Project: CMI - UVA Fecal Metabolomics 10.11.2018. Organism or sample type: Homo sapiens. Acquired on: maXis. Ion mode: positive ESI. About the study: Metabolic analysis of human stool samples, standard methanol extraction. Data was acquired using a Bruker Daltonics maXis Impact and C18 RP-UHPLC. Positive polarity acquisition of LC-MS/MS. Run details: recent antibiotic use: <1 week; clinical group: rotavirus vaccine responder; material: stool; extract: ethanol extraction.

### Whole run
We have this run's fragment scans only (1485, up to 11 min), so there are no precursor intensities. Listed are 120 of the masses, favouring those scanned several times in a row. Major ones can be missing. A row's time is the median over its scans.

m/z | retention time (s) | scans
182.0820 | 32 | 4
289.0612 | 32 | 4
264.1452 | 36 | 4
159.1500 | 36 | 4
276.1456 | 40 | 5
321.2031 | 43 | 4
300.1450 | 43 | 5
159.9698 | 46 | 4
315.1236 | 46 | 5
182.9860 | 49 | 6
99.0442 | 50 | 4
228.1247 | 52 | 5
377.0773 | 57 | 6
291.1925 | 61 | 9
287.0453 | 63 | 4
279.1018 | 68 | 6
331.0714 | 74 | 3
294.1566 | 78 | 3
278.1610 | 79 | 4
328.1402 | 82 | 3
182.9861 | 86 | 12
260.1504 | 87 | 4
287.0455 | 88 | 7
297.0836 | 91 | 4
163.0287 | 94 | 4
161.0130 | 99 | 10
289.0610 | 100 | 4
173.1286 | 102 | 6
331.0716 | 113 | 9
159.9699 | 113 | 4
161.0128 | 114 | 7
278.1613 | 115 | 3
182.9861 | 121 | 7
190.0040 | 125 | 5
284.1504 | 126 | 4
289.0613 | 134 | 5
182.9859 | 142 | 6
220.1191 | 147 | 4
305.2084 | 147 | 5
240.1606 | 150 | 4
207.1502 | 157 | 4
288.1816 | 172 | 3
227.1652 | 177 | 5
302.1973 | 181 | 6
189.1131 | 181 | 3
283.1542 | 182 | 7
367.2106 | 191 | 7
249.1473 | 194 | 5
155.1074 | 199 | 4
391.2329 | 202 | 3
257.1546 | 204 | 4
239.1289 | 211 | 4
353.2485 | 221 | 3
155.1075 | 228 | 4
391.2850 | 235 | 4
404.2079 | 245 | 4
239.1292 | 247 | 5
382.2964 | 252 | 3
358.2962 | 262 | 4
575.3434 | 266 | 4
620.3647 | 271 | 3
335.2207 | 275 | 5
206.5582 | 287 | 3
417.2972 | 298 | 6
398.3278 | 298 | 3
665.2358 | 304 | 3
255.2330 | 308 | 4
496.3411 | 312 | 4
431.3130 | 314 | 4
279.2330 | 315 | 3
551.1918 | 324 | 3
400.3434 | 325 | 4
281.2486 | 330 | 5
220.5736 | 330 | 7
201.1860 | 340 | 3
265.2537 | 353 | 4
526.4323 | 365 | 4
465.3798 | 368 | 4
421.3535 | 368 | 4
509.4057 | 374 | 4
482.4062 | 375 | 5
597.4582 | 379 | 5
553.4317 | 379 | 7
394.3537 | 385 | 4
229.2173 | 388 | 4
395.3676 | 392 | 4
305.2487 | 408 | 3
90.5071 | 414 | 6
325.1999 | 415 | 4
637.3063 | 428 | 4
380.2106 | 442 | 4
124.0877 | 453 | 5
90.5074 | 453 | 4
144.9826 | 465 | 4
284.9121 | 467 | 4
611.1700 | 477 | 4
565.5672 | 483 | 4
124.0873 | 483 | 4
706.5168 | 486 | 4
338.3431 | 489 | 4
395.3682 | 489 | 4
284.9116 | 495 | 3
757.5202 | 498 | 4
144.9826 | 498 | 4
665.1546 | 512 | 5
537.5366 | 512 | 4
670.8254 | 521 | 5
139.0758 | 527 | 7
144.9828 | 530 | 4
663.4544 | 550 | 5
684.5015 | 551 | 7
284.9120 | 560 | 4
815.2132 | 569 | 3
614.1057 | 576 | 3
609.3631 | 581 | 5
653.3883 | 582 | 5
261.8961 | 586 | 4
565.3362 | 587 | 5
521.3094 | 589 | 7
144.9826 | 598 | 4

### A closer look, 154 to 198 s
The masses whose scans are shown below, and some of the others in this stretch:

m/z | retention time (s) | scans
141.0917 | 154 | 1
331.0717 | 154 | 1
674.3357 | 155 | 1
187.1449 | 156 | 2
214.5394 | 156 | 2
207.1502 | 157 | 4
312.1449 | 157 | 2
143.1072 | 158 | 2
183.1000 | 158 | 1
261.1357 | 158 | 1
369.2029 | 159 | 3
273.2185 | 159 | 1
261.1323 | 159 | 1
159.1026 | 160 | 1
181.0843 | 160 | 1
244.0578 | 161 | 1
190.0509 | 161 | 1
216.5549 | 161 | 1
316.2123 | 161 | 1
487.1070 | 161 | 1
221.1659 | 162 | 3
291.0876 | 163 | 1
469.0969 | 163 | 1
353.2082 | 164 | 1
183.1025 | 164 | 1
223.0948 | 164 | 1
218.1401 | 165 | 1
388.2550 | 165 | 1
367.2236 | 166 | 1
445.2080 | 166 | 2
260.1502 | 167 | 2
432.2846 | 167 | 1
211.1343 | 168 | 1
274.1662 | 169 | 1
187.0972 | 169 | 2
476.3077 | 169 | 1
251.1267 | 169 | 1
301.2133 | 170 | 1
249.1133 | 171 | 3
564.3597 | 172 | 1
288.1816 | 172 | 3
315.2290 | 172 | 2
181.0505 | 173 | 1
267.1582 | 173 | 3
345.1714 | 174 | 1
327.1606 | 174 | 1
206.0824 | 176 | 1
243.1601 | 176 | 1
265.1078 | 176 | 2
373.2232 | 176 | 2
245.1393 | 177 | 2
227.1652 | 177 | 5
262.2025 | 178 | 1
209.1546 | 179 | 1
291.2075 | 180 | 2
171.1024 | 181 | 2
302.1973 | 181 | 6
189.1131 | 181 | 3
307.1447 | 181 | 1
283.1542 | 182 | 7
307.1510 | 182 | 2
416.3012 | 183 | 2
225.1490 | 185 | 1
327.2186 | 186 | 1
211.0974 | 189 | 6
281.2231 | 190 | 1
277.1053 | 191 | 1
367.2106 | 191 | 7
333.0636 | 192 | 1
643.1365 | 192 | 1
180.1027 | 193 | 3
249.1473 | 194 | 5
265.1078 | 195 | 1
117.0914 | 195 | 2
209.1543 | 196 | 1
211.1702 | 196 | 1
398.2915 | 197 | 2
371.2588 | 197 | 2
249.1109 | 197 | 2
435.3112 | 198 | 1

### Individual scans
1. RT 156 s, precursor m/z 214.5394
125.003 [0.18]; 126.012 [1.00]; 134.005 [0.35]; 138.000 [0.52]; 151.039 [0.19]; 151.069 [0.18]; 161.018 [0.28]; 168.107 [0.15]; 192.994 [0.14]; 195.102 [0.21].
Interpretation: Formula: undetermined. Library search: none.

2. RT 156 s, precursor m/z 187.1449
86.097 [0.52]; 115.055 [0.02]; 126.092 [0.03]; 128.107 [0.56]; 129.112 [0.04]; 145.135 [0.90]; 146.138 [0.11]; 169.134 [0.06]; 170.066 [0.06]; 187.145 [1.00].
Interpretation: N-(5-acetamidopentyl)acetamide, C9H18N2O2, [M+H]+, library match (level 2). SMILES CC(=O)NCCCCCNC(C)=O Isomers are not excluded. Belongs to Carboxylic acids and derivatives.

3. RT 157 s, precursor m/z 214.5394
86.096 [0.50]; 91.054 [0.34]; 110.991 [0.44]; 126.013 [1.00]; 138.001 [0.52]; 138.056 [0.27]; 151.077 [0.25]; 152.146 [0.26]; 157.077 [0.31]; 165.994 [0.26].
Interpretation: Formula: undetermined. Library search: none.

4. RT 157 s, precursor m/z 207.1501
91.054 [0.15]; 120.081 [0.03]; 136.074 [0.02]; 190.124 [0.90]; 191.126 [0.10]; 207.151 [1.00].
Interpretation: Ion C12H19N2O+, likely [M+H]+ of C12H18N2O; structure open. (p = 0.99). Class: Benzene and substituted derivatives.
Possible structures for C12H18N2O [M+H]+ (probability):
N-(4-aminobutyl)-2-phenylacetamide, NCCCCNC(=O)Cc1ccccc1 (in silico): 23%
not listed: 77%

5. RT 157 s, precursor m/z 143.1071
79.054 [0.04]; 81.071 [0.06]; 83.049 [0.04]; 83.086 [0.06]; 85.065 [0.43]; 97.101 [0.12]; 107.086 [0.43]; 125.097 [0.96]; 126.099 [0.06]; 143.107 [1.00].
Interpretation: Ion C8H15O2+, likely [M+H]+ of C8H14O2; structure open. (p = 0.79)

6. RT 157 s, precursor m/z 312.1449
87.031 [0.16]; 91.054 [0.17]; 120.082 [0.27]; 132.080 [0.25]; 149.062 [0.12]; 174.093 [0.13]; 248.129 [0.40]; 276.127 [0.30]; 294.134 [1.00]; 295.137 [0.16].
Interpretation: Ion C15H22NO6+, likely [M+H]+ of C15H21NO6; structure open. (p = 0.97).
Possible structures for C15H21NO6 [M+H]+ (probability):
CC1OC(O)(CNC(Cc2ccccc2)C(=O)O)C(O)C1O (in silico): 13%
not listed: 87%

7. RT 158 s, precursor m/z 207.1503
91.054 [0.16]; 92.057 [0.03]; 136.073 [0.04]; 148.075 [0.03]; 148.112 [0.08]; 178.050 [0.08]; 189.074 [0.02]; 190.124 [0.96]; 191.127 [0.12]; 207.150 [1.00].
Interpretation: Mass differences fit NH3 to 190.124. Ion C12H19N2O+, likely [M+H]+ of C12H18N2O; structure open. This scan alone may not settle the call. (p = 0.74)

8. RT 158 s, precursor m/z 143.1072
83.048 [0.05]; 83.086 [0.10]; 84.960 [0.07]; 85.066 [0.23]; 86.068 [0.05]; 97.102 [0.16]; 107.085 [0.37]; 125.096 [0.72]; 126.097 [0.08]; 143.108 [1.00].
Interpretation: Mass differences fit H2O to 125.096, 2 H2O to 107.085, CH2O2 to 97.102, C2H4O2 to 83.086. The ion is C8H15O2+. This scan alone may not settle the call. (p = 0.98)

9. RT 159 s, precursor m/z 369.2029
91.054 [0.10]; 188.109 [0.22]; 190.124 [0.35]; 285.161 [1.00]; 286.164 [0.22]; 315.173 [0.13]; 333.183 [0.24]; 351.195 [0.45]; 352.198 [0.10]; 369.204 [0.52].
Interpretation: Mass differences fit 2 H2O to 333.183. By mass alone: 91.054 C7H7+. Formula: undetermined. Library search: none.

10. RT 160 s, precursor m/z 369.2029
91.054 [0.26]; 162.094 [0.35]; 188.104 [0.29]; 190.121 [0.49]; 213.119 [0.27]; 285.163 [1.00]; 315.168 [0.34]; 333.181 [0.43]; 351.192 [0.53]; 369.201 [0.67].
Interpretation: Mass differences fit H2O to 351.192, 2 H2O to 333.181. Ion C18H29N2O6+, likely [M+H]+ of C18H28N2O6; structure open. This scan alone may not settle the call. (p = 0.89).
Possible structures for C18H28N2O6 [M+H]+ (probability):
O=C(Cc1ccccc1)NCCCCNCC(=O)C(O)C(O)C(O)CO (in silico): 15%
not listed: 85%

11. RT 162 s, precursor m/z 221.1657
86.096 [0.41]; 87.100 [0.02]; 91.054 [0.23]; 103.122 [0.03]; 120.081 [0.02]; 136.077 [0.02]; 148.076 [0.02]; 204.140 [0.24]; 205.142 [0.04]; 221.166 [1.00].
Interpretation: Ion C13H21N2O+, likely [M+H]+ of C13H20N2O; structure open. (p = 0.99). Class: Benzene and substituted derivatives.
Possible structures for C13H20N2O [M+H]+ (probability):
N-(5-aminopentyl)-2-phenylacetamide, NCCCCCNC(=O)Cc1ccccc1 (in silico): 23%
not listed: 77%

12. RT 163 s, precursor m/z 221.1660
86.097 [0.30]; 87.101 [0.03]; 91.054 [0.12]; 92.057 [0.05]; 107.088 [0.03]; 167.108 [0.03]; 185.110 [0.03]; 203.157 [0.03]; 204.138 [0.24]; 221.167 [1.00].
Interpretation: Ion C13H21N2O+, likely [M+H]+ of C13H20N2O; structure open. (p = 0.88). Class: Benzene and substituted derivatives.
Possible structures for C13H20N2O [M+H]+ (probability):
N-(5-aminopentyl)-2-phenylacetamide, NCCCCCNC(=O)Cc1ccccc1 (in silico): 11%
prilocaine, CCCNC(C)C(=O)Nc1ccccc1C: 6%
not listed: 83%

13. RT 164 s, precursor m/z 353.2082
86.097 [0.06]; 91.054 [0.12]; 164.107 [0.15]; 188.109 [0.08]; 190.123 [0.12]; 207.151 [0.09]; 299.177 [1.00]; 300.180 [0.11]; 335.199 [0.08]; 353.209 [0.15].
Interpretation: Tentative composition C18H29N2O5+. (p = 0.61)

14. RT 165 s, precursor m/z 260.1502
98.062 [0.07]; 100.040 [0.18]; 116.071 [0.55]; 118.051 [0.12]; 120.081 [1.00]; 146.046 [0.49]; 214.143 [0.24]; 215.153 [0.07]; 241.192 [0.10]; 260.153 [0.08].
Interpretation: Ion C12H22NO5+, likely [M+H]+ of C12H21NO5; structure open. (p = 0.85) Class: Carboxylic acids and derivatives.

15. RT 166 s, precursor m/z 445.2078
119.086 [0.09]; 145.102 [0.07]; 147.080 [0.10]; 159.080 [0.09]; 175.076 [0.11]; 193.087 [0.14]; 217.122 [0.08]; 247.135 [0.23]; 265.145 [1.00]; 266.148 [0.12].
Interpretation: [M+H]+ of C21H32O10; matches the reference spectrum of O(C1CC2(C)COC(C)(C1)C2(O)C=CC(C)=CC(=O)O)C1OC(CO)C(O)C(O)C1O. Stereochemistry is not determined. Class: Lipids and lipid-like molecules > Prenol lipids.

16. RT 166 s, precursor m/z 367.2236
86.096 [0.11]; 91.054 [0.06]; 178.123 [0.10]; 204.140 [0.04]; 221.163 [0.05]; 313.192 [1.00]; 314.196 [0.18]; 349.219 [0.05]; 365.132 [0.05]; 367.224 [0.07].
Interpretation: Mass differences fit 3 H2O to 313.192. By mass alone: 86.096 C5H12N+. Tentative formulas, best first: C19H31N2O5+, score 0.33. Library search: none.

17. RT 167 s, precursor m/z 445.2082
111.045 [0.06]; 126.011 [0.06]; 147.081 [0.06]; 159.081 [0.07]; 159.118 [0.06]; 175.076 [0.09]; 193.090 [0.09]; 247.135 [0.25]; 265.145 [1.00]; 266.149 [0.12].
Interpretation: Mass differences fit C6H12O6 to 265.145. Tentatively dihydrophaseic acid 4-O-glucoside, CC(C=CC1(O)C2(C)COC1(C)CC(OC1OC(CO)C(O)C(O)C1O)C2)=CC(=O)O or a related isomer (C21H32O10, [M+H]+). (p = 0.68) Class: Prenol lipids.

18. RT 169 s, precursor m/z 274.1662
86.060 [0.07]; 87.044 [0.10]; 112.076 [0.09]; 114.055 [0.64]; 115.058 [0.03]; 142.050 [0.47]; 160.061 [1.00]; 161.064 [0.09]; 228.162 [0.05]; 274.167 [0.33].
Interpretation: Ion C13H24NO5+, likely [M+H]+ of C13H23NO5; structure open. (p = 0.99). Class: Carboxylic acids and derivatives.
Possible structures for C13H23NO5 [M+H]+ (probability):
CCCCCC(=O)CC(NCCCC(=O)O)C(=O)O (in silico): 21%
not listed: 79%

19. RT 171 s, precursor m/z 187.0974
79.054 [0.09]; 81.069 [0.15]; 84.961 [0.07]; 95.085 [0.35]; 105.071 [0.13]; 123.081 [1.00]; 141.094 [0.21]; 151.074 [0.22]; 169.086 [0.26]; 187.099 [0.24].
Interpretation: Mass differences fit H2O to 169.086, CH2O2 + H2O to 123.081. Ion C9H15O4+, likely [M+H]+ of C9H14O4; structure open. This scan alone may not settle the call. (p = 0.91)

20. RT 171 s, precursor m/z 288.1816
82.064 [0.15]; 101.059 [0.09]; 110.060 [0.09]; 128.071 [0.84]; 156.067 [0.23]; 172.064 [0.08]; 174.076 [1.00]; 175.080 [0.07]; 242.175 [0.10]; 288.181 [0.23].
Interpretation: The ion is C14H26NO5+. (p = 1.00) Class: Carboxylic acids and derivatives.

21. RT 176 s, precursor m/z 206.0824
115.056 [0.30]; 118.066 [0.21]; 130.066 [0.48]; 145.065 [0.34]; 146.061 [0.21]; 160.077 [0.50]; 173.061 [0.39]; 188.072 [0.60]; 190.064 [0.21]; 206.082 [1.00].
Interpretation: Level 3: C11H11NO3 | [M+H]+ | Indolelactic acid or isomer | O=C(O)C(O)Cc1c[nH]c2ccccc12. Belongs to Indoles and derivatives.

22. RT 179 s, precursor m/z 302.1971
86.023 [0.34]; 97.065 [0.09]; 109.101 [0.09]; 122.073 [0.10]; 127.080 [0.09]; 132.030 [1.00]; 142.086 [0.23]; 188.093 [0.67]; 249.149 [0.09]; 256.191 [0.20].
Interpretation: The ion is C15H28NO5+. (p = 0.93)

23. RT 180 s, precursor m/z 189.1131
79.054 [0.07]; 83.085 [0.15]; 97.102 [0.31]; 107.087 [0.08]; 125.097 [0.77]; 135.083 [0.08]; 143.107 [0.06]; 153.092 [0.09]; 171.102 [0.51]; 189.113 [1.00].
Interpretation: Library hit: Azelaic acid; C9H16O4; [M+H]+; O=C(O)CCCCCCCC(=O)O. Class: Fatty Acyls.

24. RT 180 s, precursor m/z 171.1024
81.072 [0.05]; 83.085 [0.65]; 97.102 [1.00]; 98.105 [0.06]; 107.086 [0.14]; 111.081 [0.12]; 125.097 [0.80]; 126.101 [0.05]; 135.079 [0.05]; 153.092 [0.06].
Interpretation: Comes out with scan 23, and together they fit one molecule, C9H16O4, as [M+H]+ there and [M+H-H2O]+ here. The ion is then C9H15O3+.

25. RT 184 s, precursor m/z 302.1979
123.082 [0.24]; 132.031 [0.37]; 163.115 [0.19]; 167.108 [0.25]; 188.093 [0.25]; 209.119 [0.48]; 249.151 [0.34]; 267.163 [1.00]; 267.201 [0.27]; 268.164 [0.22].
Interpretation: Tentative composition C15H28NO5+.

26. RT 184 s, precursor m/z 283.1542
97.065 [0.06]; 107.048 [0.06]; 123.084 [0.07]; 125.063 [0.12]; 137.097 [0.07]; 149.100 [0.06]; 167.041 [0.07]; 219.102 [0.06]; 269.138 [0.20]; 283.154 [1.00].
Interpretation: Mass differences fit C6H10O4 to 137.097. Tentative composition C15H23O5+. This scan alone may not settle the call.

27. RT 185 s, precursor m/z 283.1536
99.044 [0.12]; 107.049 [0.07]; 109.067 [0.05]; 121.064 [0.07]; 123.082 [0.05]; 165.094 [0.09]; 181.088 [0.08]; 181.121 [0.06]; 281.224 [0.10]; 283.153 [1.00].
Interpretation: By mass alone: 123.082 C8H11O+. Formula: undetermined. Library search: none.

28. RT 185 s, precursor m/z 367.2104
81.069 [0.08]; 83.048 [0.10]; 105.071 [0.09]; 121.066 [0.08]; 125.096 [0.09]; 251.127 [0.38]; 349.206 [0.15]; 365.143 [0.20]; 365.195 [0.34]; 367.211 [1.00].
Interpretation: Tentative composition C18H32NaO6+.

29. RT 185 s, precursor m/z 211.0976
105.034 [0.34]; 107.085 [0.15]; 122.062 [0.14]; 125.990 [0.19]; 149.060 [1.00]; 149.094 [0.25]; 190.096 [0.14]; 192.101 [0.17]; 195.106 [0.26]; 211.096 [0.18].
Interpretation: Ion C11H15O4+, likely [M+H]+ of C11H14O4; structure open.

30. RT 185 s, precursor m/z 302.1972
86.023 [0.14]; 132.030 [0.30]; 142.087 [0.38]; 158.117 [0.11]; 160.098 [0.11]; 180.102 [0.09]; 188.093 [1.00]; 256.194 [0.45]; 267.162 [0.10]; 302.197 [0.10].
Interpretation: The ion is C15H28NO5+. This scan alone may not settle the call. (p = 0.97)

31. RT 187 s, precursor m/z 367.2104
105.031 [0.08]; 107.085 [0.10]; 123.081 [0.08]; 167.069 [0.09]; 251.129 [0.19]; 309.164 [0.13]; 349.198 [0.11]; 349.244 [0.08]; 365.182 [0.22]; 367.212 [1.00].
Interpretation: Tentative composition C18H32NaO6+.

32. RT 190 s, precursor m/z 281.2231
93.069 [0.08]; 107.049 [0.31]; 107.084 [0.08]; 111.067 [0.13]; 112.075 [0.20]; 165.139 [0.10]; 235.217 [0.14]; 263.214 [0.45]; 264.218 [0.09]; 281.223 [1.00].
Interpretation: The ion is C16H29N2O2+. (p = 0.92)

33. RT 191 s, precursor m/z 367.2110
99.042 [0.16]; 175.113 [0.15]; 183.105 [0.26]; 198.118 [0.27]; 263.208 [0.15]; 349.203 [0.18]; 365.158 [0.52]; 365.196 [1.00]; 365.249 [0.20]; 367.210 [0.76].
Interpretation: Tentative composition C18H32NaO6+. This scan alone may not settle the call.

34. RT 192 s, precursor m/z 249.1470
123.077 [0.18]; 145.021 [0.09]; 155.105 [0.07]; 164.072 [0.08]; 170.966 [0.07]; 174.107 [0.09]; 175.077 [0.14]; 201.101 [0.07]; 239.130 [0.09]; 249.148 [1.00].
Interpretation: Tentative composition C13H22NaO3+. Another ion of the same compound would help confirm this.

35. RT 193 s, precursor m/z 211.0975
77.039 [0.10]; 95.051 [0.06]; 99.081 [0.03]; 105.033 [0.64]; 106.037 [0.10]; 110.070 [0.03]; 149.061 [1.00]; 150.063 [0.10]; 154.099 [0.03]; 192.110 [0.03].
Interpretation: The ion is C11H15O4+. This scan alone may not settle the call. Some main peaks are unassigned, so the spectrum may be mixed.

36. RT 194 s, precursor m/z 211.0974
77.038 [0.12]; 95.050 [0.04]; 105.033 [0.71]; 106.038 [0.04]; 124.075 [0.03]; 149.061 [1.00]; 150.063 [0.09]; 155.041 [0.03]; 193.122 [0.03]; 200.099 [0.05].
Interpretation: [M+H]+ of C11H14O4, probably 2-(2-Hydroxyethoxy)ethyl benzoate, O=C(OCCOCCO)c1ccccc1. (p = 0.77). Class: Benzene and substituted derivatives. This scan alone may not settle the call.
Possible structures for C11H14O4 [M+H]+ (probability):
2-(2-Hydroxyethoxy)ethyl benzoate, O=C(OCCOCCO)c1ccccc1: 77%
not listed: 23%

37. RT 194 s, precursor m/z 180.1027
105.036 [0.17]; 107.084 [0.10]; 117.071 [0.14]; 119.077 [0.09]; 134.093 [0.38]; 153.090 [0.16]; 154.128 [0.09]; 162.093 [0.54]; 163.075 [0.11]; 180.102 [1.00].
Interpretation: Ion C10H14NO2+, likely [M+H]+ of C10H13NO2; structure open.

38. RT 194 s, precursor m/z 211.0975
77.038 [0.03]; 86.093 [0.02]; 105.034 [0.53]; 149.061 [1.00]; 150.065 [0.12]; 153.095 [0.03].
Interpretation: [M+H]+ of C11H14O4, probably 2-(2-Hydroxyethoxy)ethyl benzoate, O=C(OCCOCCO)c1ccccc1. (p = 0.76). Class: Benzene and substituted derivatives.
Possible structures for C11H14O4 [M+H]+ (probability):
2-(2-Hydroxyethoxy)ethyl benzoate, O=C(OCCOCCO)c1ccccc1: 76%
not listed: 24%

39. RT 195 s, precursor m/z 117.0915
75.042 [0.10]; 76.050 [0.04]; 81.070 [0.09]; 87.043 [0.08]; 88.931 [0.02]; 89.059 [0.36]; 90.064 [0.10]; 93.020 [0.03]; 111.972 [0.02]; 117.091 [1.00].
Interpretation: Mass differences fit C2H4 to 89.059, 2 H2O to 81.070. Ion C6H13O2+, likely [M+H]+ of C6H12O2; structure open. This scan alone may not settle the call. (p = 0.87).
Possible structures for C6H12O2 [M+H]+ (probability):
Butyl acetate, CCCCOC(C)=O: 28%
4-ethyl-5-methyl-1,3-dioxolane, CCC1OCOC1C: 15%
4-propyldioxolane, CCCC1COOC1: 14%
ethyl butanoate, CCCC(=O)OCC: 8%
not listed: 35%

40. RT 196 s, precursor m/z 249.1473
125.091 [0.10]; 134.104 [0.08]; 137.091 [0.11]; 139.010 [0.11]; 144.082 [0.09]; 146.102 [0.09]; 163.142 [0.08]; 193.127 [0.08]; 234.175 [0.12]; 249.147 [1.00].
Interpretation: Tentative composition C13H22NaO3+. Another ion of the same compound would help confirm this.

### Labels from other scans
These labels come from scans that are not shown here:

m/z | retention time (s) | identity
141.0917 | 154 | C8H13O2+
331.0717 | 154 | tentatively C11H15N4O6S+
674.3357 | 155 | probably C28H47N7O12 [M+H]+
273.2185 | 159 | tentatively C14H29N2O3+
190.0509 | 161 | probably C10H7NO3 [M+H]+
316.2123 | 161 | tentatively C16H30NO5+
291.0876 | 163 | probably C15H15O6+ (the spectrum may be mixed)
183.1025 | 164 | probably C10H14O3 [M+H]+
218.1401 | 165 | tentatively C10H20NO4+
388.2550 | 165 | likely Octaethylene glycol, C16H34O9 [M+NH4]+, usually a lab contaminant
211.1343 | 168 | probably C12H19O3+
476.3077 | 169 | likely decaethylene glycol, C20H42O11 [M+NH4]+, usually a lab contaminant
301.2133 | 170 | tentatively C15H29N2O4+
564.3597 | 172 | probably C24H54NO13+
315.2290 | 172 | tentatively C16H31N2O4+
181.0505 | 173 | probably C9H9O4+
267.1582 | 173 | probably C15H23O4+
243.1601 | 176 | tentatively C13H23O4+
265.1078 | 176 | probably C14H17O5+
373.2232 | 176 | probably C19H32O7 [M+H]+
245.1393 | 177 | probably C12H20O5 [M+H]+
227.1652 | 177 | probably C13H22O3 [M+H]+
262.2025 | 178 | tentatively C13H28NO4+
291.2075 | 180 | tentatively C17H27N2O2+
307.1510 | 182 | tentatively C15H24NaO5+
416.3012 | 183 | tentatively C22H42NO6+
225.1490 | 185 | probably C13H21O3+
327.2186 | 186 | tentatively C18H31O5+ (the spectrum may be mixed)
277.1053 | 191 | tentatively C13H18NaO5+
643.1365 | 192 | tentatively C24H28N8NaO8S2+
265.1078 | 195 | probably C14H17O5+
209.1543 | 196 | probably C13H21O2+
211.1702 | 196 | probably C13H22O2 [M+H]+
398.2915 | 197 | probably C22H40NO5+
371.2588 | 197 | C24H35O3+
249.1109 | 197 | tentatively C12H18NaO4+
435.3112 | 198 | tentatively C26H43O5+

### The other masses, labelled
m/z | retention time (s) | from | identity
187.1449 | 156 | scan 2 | putatively N-(5-acetamidopentyl)acetamide, C9H18N2O2 [M+H]+
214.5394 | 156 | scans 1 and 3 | no label
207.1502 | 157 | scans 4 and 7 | probably C12H18N2O [M+H]+
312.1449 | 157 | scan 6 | probably C15H21NO6 [M+H]+
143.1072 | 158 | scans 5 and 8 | probably C8H14O2 [M+H]+
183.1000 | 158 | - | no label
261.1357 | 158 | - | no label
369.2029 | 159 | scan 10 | probably C18H28N2O6 [M+H]+
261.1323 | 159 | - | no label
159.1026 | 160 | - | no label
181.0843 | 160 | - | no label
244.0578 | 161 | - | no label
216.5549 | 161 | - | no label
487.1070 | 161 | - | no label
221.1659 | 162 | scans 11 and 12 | probably C13H20N2O [M+H]+
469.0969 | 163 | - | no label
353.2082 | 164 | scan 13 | tentatively C18H29N2O5+
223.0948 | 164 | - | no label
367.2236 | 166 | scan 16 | no label
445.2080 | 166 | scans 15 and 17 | putatively CC(C=CC1(O)C2(C)COC1(C)CC(OC1OC(CO)C(O)C(O)C1O)C2)=CC(=O)O or an isomer, C21H32O10 [M+H]+
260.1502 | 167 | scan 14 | probably C12H21NO5 [M+H]+
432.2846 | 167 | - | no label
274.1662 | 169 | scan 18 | probably C13H23NO5 [M+H]+
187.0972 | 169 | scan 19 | probably C9H14O4 [M+H]+
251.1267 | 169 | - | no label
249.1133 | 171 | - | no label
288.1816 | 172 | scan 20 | C14H26NO5+
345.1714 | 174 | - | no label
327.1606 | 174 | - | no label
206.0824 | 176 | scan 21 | tentatively Indolelactic acid or an isomer, C11H11NO3 [M+H]+
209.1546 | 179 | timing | probably [M+H-H2O]+ of the molecule that gives 227.1652 (C13H22O3)
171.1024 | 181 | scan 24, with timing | probably [M+H-H2O]+ of the molecule that gives 189.1131 (putatively Azelaic acid)
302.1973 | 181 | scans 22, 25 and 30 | C15H28NO5+
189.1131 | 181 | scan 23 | putatively Azelaic acid, C9H16O4 [M+H]+
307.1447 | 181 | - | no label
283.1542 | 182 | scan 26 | tentatively C15H23O5+
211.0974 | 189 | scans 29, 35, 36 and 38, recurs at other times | likely 2-(2-Hydroxyethoxy)ethyl benzoate, C11H14O4 [M+H]+, usually a lab contaminant (perhaps background, or a peak's tail)
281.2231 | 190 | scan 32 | C16H29N2O2+
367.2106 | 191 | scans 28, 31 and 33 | tentatively C18H32NaO6+
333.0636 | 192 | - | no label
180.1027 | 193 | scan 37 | probably C10H13NO2 [M+H]+
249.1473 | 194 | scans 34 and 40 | tentatively C13H22NaO3+
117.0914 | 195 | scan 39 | probably C6H12O2 [M+H]+

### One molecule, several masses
- At 177 s, 2 masses probably come from one molecule, C13H22O3: 227.1652 [M+H]+ and 209.1546 [M+H-H2O]+.
- At 181 s, 2 masses probably come from one molecule, putatively Azelaic acid (C9H16O4): 189.1131 [M+H]+ and 171.1024 [M+H-H2O]+.